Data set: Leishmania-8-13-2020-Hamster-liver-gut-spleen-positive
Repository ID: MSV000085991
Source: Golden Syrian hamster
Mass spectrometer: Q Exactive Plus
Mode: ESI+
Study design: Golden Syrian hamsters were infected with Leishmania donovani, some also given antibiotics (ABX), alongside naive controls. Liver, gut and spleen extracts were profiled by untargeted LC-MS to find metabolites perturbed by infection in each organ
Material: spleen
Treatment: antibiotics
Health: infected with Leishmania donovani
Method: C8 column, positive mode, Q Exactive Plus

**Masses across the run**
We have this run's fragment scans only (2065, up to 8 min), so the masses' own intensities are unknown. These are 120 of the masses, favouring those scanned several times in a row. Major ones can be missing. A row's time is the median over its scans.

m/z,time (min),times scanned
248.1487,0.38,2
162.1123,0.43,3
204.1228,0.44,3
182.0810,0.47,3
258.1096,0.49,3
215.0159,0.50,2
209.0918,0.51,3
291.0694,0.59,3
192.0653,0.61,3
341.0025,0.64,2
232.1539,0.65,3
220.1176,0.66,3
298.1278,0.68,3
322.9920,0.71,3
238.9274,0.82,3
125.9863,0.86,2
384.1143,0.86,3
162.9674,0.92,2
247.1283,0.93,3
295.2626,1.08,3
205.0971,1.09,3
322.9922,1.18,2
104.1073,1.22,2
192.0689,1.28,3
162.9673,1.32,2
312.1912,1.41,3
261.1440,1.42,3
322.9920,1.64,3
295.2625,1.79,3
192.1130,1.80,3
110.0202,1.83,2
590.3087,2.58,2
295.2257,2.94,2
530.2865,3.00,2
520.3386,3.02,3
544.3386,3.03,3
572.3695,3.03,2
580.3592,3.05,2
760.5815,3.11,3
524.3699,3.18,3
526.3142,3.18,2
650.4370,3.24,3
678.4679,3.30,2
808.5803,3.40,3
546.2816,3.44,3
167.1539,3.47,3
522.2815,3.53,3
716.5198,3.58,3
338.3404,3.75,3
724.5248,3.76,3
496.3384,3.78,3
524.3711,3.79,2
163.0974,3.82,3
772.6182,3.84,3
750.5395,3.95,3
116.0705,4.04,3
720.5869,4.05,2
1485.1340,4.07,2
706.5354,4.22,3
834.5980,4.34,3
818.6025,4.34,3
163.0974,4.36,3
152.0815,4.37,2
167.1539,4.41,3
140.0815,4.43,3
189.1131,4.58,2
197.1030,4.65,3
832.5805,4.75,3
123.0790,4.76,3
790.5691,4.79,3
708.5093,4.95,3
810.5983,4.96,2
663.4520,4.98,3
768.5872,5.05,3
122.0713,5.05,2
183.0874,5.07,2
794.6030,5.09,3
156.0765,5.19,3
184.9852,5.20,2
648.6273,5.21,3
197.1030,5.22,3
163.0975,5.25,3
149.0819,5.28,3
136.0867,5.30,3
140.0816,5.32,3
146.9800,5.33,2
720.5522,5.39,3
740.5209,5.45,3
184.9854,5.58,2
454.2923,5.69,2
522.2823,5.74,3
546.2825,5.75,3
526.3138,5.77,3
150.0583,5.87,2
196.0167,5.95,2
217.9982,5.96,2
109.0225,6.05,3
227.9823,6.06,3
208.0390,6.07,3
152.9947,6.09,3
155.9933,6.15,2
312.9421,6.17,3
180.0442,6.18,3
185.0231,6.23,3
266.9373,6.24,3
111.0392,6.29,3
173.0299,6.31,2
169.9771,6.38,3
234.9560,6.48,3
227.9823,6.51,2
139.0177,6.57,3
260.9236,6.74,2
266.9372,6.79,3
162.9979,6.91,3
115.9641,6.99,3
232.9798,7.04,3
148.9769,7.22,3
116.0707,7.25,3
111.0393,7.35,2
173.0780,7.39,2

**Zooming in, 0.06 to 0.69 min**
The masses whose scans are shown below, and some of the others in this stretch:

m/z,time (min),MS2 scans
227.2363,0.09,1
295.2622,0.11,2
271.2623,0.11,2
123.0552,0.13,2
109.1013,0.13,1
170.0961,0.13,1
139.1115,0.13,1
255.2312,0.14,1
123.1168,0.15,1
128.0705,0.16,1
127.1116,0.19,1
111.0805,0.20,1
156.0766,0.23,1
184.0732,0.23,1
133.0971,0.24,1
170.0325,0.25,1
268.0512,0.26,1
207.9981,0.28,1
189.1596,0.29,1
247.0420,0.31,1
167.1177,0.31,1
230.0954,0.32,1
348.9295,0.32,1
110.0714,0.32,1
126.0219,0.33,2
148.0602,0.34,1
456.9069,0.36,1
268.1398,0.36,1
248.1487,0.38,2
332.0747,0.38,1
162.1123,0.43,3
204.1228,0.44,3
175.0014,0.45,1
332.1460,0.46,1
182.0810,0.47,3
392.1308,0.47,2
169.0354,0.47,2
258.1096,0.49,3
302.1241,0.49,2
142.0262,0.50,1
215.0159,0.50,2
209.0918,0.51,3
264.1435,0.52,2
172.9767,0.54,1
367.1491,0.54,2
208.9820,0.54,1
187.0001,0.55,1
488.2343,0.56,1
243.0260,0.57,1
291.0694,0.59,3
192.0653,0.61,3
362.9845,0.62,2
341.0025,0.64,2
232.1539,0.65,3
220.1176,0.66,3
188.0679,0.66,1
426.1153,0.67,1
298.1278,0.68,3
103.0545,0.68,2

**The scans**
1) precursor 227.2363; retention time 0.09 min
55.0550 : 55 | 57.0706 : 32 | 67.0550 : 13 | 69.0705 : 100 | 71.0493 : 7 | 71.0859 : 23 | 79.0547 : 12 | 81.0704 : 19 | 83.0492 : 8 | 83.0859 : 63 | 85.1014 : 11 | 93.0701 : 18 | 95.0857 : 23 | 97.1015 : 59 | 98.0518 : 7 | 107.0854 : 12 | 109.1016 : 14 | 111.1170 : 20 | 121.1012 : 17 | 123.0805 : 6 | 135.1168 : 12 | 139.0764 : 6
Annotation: Likely formula C15H30O ([M+H]+, ion C15H31O+).
Annotated peaks:
  m/z 55.0550 C4H7+
  m/z 57.0706 C4H9+
  m/z 67.0550 C5H7+
  m/z 69.0705 C5H9+
  m/z 71.0493 C4H7O+
  m/z 71.0859 C5H11+
  m/z 81.0704 C6H9+
  m/z 83.0859 C6H11+
  m/z 85.1014 C6H13+
  m/z 95.0857 C7H11+
  m/z 97.1015 C7H13+
  m/z 109.1016 C8H13+
  m/z 111.1170 C8H15+

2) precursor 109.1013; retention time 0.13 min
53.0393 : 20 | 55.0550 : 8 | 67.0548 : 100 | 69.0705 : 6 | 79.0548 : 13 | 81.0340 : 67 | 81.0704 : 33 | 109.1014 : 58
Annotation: The ion is C8H13+.
Annotated peaks:
  m/z 53.0393 C4H5+ loss of C4H8
  m/z 55.0550 C4H7+ loss of C4H6
  m/z 67.0548 C5H7+ loss of C3H6
  m/z 69.0705 C5H9+ loss of C3H4
  m/z 79.0548 C6H7+ loss of C2H6
  m/z 81.0704 C6H9+ loss of C2H4
  m/z 109.1014 C8H13+ (precursor)

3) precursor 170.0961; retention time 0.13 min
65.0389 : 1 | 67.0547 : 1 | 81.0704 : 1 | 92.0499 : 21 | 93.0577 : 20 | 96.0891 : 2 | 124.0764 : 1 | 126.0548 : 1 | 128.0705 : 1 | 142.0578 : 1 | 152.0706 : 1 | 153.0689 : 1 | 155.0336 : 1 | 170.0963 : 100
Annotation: The ion is C12H12N+.
Annotated peaks:
  m/z 65.0389 C5H5+
  m/z 67.0547 C5H7+
  m/z 81.0704 C6H9+ loss of C6H3N
  m/z 92.0499 C6H6N+ loss of C6H6
  m/z 93.0577 C6H7N+•
  m/z 170.0963 C12H12N+ (precursor)

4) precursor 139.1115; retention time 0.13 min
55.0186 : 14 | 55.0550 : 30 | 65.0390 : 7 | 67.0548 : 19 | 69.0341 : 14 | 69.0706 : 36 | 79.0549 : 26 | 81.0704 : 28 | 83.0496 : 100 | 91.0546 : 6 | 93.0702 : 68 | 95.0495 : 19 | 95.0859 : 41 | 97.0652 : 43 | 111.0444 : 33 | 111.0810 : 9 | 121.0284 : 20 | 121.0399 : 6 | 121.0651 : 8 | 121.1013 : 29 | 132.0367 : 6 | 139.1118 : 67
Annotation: The ion is C9H15O+.
Annotated peaks:
  m/z 55.0186 C3H3O+ loss of C6H12
  m/z 55.0550 C4H7+ loss of C5H8O
  m/z 65.0390 C5H5+ loss of C4H10O
  m/z 67.0548 C5H7+ loss of C4H8O
  m/z 69.0341 C4H5O+ loss of C5H10
  m/z 69.0706 C5H9+ loss of C4H6O
  m/z 79.0549 C6H7+ loss of C3H8O
  m/z 81.0704 C6H9+ loss of C3H6O
  m/z 83.0496 C5H7O+ loss of C4H8
  m/z 91.0546 C7H7+
  m/z 93.0702 C7H9+ loss of C2H6O
  m/z 95.0495 C6H7O+ loss of C3H8
  m/z 95.0859 C7H11+ loss of C2H4O
  m/z 97.0652 C6H9O+ loss of C3H6
  m/z 111.0810 C7H11O+ loss of C2H4
  m/z 121.1013 C9H13+ loss of H2O
  m/z 139.1118 C9H15O+ (precursor)

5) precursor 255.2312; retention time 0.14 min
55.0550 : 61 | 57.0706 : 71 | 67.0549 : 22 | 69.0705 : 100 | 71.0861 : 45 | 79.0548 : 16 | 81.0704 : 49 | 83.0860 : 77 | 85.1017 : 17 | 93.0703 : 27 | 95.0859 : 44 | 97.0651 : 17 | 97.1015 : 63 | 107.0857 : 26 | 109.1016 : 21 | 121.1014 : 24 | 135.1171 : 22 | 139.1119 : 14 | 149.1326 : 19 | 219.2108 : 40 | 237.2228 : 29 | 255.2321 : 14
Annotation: The ion is C16H31O2+.
Annotated peaks:
  m/z 55.0550 C4H7+
  m/z 57.0706 C4H9+
  m/z 67.0549 C5H7+
  m/z 69.0705 C5H9+
  m/z 71.0861 C5H11+
  m/z 79.0548 C6H7+
  m/z 81.0704 C6H9+
  m/z 83.0860 C6H11+
  m/z 85.1017 C6H13+
  m/z 93.0703 C7H9+
  m/z 95.0859 C7H11+
  m/z 97.0651 C6H9O+
  m/z 97.1015 C7H13+
  m/z 107.0857 C8H11+
  m/z 109.1016 C8H13+
  m/z 121.1014 C9H13+
  m/z 135.1171 C10H15+
  m/z 139.1119 C9H15O+
  m/z 219.2108 C16H27+ loss of 2 H2O
  m/z 237.2228 C16H29O+ loss of H2O
  m/z 255.2321 C16H31O2+ (precursor)

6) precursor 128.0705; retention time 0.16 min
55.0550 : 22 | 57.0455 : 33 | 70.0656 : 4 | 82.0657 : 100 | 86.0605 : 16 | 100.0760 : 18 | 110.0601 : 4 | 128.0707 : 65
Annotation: The ion is C6H10NO2+.
Annotated peaks:
  m/z 55.0550 C4H7+ loss of C2H3NO2
  m/z 70.0656 C4H8N+ loss of C2H2O2
  m/z 82.0657 C5H8N+ loss of CH2O2
  m/z 86.0605 C4H8NO+ loss of C2H2O
  m/z 100.0760 C5H10NO+ loss of CO
  m/z 110.0601 C6H8NO+ loss of H2O
  m/z 128.0707 C6H10NO2+ (precursor)

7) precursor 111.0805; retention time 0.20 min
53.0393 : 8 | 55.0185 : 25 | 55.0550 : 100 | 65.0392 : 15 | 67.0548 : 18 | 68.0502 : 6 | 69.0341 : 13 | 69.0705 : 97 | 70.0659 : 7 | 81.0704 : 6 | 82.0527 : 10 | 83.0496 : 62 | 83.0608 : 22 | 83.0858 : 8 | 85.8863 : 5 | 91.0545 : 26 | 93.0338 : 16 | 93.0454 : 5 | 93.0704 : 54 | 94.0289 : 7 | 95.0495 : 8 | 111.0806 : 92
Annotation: The ion is C7H11O+. May be an in-source fragment.
Annotated peaks:
  m/z 53.0393 C4H5+ loss of C3H6O
  m/z 55.0185 C3H3O+ loss of C4H8
  m/z 55.0550 C4H7+ loss of C3H4O
  m/z 65.0392 C5H5+ loss of C2H6O
  m/z 67.0548 C5H7+ loss of C2H4O
  m/z 69.0341 C4H5O+ loss of C3H6
  m/z 69.0705 C5H9+ loss of C2H2O
  m/z 81.0704 C6H9+ loss of CH2O
  m/z 83.0496 C5H7O+ loss of C2H4
  m/z 83.0858 C6H11+ loss of CO
  m/z 93.0704 C7H9+ loss of H2O
  m/z 95.0495 C6H7O+ loss of CH4
  m/z 111.0806 C7H11O+ (precursor)

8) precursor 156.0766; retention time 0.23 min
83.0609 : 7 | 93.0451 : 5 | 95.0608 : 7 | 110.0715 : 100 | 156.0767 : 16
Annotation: [M+H]+ of histidine (C6H9N3O2); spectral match. n1c[nH]c(CC(N)C(=O)O)c1. Belongs to Organic acids and derivatives > Carboxylic acids and derivatives.
Annotated peaks:
  m/z 83.0609 C4H7N2+ (piece *Cc1cnc[nH]1)
  m/z 93.0451 C5H5N2+ loss of CH5NO2
  m/z 95.0608 C5H7N2+ loss of CH3NO2
  m/z 110.0715 C5H8N3+ histidine immonium
  m/z 156.0767 C6H10N3O2+ (precursor)

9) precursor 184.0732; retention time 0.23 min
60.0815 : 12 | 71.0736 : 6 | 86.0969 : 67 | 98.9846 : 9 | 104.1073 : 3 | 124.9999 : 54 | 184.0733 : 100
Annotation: Level 2: Phosphocholine | C5H15NO4P | [M]+ | C[N+](C)(C)CCOP(=O)(O)O.
Annotated peaks:
  m/z 60.0815 C3H10N+ protonated trimethylamine
  m/z 86.0969 C5H12N+ loss of H3PO4
  m/z 98.9846 H4O4P+ loss of C5H11N
  m/z 104.1073 C5H14NO+ choline
  m/z 124.9999 C2H6O4P+ loss of C3H9N
  m/z 184.0733 C5H15NO4P+ (precursor)

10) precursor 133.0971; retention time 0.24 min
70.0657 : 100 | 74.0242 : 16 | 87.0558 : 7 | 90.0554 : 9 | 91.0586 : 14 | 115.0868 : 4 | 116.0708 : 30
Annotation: The ion is C5H13N2O2+. Class: Carboxylic acids and derivatives.
Annotated peaks:
  m/z 70.0657 C4H8N+ loss of CH5NO2
  m/z 74.0242 C2H4NO2+ loss of C3H9N
  m/z 87.0558 C3H7N2O+ loss of C2H6O
  m/z 90.0554 C3H8NO2+ loss of C2H5N
  m/z 115.0868 C5H11N2O+ loss of H2O
  m/z 116.0708 C5H10NO2+ loss of NH3

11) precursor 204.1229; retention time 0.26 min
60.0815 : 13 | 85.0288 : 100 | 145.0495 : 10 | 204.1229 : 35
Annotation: The ion is C9H18NO4+.
Annotated peaks:
  m/z 60.0815 C3H10N+
  m/z 85.0288 C4H5O2+
  m/z 145.0495 C6H9O4+ loss of C3H9N
  m/z 204.1229 C9H18NO4+ (precursor)

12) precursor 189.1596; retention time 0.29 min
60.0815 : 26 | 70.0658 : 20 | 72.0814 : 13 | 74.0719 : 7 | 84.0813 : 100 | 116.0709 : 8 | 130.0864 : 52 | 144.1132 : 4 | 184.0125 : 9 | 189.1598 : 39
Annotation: The ion is C9H21N2O2+. Class: Carboxylic acids and derivatives.
Annotated peaks:
  m/z 60.0815 C3H10N+
  m/z 70.0658 C4H8N+
  m/z 72.0814 C4H10N+
  m/z 84.0813 C5H10N+
  m/z 116.0709 C5H10NO2+ loss of C4H11N
  m/z 130.0864 C6H12NO2+ loss of C3H9N
  m/z 189.1598 C9H21N2O2+ (precursor)

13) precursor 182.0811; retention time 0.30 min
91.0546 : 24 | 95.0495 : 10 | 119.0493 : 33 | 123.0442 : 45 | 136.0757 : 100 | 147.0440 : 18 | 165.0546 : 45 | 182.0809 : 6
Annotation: The ion is C9H12NO3+. Class: Carboxylic acids and derivatives.
Annotated peaks:
  m/z 91.0546 C7H7+ loss of C2H5NO3
  m/z 95.0495 C6H7O+ loss of C3H5NO2
  m/z 119.0493 C8H7O+ loss of CH5NO2
  m/z 123.0442 C7H7O2+ loss of C2H5NO
  m/z 136.0757 C8H10NO+ loss of CH2O2
  m/z 147.0440 C9H7O2+ loss of H2O + NH3
  m/z 165.0546 C9H9O3+ loss of NH3
  m/z 182.0809 C9H12NO3+ (precursor)

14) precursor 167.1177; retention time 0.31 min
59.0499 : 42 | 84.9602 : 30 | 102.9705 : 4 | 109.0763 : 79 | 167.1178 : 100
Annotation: Tentative composition C9H15N2O+.
Annotated peaks:
  m/z 59.0499 C3H7O+
  m/z 109.0763 C6H9N2+ loss of C3H6O
  m/z 167.1178 C9H15N2O+ (precursor)

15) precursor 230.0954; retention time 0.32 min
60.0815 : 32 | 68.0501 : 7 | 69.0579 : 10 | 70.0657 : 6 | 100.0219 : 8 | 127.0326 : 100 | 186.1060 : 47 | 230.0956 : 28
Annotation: [M+H]+, C9H15N3O2S, C[N+](C)(C)C(Cc1c[nH]c(=S)[nH]1)C(=O)[O-], Ergothioneine [level 2].
Annotated peaks:
  m/z 60.0815 C3H10N+ protonated trimethylamine
  m/z 68.0501 C4H6N+
  m/z 100.0219 C4H6NS+
  m/z 127.0326 C5H7N2S+
  m/z 186.1060 C8H16N3S+ loss of CO2
  m/z 230.0956 C9H16N3O2S+ (precursor)

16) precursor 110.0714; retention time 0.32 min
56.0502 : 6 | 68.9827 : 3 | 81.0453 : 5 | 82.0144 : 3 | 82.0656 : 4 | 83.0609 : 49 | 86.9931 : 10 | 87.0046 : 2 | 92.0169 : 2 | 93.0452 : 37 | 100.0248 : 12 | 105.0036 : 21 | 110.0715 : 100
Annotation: Likely formula C5H7N3 ([M+H]+, ion C5H8N3+).
Annotated peaks:
  m/z 56.0502 C3H6N+ loss of C2H2N2
  m/z 81.0453 C4H5N2+ loss of CH3N
  m/z 83.0609 C4H7N2+ loss of HCN
  m/z 93.0452 C5H5N2+ loss of NH3
  m/z 110.0715 C5H8N3+ (precursor)

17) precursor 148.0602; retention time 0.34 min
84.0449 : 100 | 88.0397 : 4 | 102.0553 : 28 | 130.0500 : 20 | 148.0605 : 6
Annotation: glutamic acid, C5H9NO4, [M+H]+, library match (level 2). SMILES NC(CCC(=O)O)C(=O)O. (Organic acids and derivatives / Carboxylic acids and derivatives).
Annotated peaks:
  m/z 84.0449 C4H6NO+ loss of CH2O2 + H2O
  m/z 102.0553 C4H8NO2+ loss of CH2O2
  m/z 130.0500 C5H8NO3+ loss of H2O
  m/z 148.0605 C5H10NO4+ (precursor)

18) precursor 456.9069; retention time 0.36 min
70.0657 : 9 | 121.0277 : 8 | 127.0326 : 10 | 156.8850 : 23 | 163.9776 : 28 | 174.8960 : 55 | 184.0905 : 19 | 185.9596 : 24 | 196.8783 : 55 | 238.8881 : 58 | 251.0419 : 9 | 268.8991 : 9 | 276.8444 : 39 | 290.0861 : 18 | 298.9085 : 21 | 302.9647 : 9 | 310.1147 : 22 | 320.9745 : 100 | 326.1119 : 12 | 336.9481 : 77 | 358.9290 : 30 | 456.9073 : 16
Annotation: Reads as inorganic or metal-containing ion.

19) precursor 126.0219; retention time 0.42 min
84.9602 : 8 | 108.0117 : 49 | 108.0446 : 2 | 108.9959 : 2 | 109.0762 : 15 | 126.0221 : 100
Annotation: C2H7NO3S, seen as [M+H]+; assigned to Taurine, NCCS(=O)(=O)O. Class: Organic sulfonic acids and derivatives.
Ranked candidates for C2H7NO3S [M+H]+:
  0.97 Taurine, NCCS(=O)(=O)O
  0.03 not listed
Annotated peaks:
  m/z 108.0117 C2H6NO2S+ loss of H2O
  m/z 108.9959 C2H5O3S+ loss of NH3
  m/z 126.0221 C2H8NO3S+ (precursor)

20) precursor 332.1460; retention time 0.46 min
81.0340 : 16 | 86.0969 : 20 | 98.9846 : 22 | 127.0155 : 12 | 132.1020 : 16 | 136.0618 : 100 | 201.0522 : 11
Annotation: By mass alone: 86.0969 C5H12N+, 81.0340 C5H5O+. No formula scored well. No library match.

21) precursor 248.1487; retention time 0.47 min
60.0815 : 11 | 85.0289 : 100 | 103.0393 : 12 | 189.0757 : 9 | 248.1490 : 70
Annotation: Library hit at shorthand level: CAR 4:0;O | C11H21NO5 | [M+H]+. Only the carbons, unsaturation and extra oxygens of the chain are known. Class: acylcarnitine.
Annotated peaks:
  m/z 60.0815 C3H10N+
  m/z 85.0289 C4H5O2+
  m/z 103.0393 C4H7O3+
  m/z 189.0757 C8H13O5+ loss of C3H9N
  m/z 248.1490 C11H22NO5+ (precursor)

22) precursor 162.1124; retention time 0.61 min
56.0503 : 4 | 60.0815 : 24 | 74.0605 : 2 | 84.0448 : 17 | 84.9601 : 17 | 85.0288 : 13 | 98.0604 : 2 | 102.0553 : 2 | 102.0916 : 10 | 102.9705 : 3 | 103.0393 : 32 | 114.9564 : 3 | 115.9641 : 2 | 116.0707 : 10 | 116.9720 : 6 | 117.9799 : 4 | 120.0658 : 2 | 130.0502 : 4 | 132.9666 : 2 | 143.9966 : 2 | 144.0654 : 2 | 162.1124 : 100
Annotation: The ion is C7H16NO3+.
Annotated peaks:
  m/z 56.0503 C3H6N+
  m/z 60.0815 C3H10N+
  m/z 74.0605 C3H8NO+ loss of C4H8O2
  m/z 84.0448 C4H6NO+
  m/z 85.0288 C4H5O2+
  m/z 98.0604 C5H8NO+
  m/z 102.0553 C4H8NO2+ loss of C3H8O
  m/z 102.0916 C5H12NO+ loss of C2H4O2
  m/z 103.0393 C4H7O3+ loss of C3H9N
  m/z 116.0707 C5H10NO2+ loss of C2H6O
  m/z 120.0658 C4H10NO3+ loss of C3H6
  m/z 162.1124 C7H16NO3+ (precursor)

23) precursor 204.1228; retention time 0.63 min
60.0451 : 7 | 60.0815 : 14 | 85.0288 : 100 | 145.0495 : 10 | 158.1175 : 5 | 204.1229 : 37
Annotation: The ion is C9H18NO4+. Class: Carboxylic acids and derivatives.
Annotated peaks:
  m/z 60.0451 C2H6NO+
  m/z 60.0815 C3H10N+
  m/z 85.0288 C4H5O2+
  m/z 145.0495 C6H9O4+ loss of C3H9N
  m/z 158.1175 C8H16NO2+ loss of CH2O2
  m/z 204.1229 C9H18NO4+ (precursor)

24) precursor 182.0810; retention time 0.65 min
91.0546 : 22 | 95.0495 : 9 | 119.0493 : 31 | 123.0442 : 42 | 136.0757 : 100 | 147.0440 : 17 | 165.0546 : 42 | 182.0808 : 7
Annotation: The ion is C9H12NO3+. Class: Carboxylic acids and derivatives.
Annotated peaks:
  m/z 91.0546 C7H7+ loss of C2H5NO3
  m/z 95.0495 C6H7O+ loss of C3H5NO2
  m/z 119.0493 C8H7O+ loss of CH5NO2
  m/z 123.0442 C7H7O2+ loss of C2H5NO
  m/z 136.0757 C8H10NO+ loss of CH2O2
  m/z 147.0440 C9H7O2+ loss of H2O + NH3
  m/z 165.0546 C9H9O3+ loss of NH3
  m/z 182.0808 C9H12NO3+ (precursor)

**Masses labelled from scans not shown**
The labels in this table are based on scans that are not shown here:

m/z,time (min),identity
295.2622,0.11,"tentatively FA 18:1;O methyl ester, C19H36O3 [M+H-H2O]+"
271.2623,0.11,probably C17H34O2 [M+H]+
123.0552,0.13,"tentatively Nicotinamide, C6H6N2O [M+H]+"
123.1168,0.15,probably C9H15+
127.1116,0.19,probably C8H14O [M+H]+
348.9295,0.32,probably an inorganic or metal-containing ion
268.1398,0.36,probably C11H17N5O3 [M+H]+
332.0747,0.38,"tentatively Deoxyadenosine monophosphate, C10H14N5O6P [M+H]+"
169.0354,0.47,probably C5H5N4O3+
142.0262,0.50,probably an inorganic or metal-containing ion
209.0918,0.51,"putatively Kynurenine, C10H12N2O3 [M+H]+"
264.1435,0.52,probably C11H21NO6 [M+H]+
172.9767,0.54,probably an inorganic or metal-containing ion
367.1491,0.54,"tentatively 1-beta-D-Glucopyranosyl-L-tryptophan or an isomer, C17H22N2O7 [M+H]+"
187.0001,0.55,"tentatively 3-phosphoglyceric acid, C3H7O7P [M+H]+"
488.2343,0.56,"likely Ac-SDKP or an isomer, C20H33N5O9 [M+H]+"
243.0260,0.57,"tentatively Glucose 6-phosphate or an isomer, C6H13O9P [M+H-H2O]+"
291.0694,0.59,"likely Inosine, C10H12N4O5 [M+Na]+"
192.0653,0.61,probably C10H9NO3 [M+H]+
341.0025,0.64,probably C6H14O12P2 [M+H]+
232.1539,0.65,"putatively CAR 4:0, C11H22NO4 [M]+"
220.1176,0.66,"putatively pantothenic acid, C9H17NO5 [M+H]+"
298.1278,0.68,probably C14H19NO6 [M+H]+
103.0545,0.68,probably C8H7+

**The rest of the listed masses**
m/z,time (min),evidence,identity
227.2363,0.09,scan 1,probably C15H30O [M+H]+
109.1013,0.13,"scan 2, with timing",probably [M+H-H2O]+ of the molecule that gives 127.1116 (C8H14O)
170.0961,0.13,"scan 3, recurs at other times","C12H12N+ (perhaps background, or a peak's tail)"
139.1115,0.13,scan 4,C9H15O+
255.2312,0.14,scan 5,C16H31O2+
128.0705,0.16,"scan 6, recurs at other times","C6H10NO2+ (perhaps background, or a peak's tail)"
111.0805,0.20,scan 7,C7H11O+
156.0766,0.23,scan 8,"putatively histidine, C6H9N3O2 [M+H]+"
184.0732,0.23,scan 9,"putatively Phosphocholine, C5H15NO4P [M]+"
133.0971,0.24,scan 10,C5H13N2O2+
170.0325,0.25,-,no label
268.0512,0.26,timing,probably [M+K]+ of the molecule that gives 230.0954 (putatively Ergothioneine)
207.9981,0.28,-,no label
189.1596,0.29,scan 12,C9H21N2O2+
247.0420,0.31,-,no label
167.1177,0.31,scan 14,tentatively C9H15N2O+
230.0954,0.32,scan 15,"putatively Ergothioneine, C9H15N3O2S [M+H]+"
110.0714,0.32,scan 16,probably C5H7N3 [M+H]+
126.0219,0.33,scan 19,"Taurine, C2H7NO3S [M+H]+"
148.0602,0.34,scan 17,"putatively glutamic acid, C5H9NO4 [M+H]+"
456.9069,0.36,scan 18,probably an inorganic or metal-containing ion
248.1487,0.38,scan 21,"putatively CAR 4:0;O, C11H21NO5 [M+H]+"
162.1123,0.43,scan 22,C7H16NO3+
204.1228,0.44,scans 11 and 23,C9H18NO4+
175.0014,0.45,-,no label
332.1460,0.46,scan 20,no label
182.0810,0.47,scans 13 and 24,C9H12NO3+
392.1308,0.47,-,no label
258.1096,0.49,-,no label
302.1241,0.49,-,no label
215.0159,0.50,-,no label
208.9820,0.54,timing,probably [M+Na]+ of the molecule that gives 187.0001 (tentatively 3-phosphoglyceric acid)
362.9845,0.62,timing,probably [M+Na]+ of the molecule that gives 341.0025 (C6H14O12P2)
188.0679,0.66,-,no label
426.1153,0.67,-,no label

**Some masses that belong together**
- At 0.19 min, 2 masses probably come from one molecule, C8H14O: 127.1116 [M+H]+ and 109.1013 [M+H-H2O]+.
- At 0.32 min, 2 masses probably come from one molecule, putatively Ergothioneine (C9H15N3O2S): 230.0954 [M+H]+ and 268.0512 [M+K]+.
- At 0.55 min, 2 masses probably come from one molecule, tentatively 3-phosphoglyceric acid (C3H7O7P): 187.0001 [M+H]+ and 208.9820 [M+Na]+.
- At 0.64 min, 2 masses probably come from one molecule, C6H14O12P2: 341.0025 [M+H]+ and 362.9845 [M+Na]+.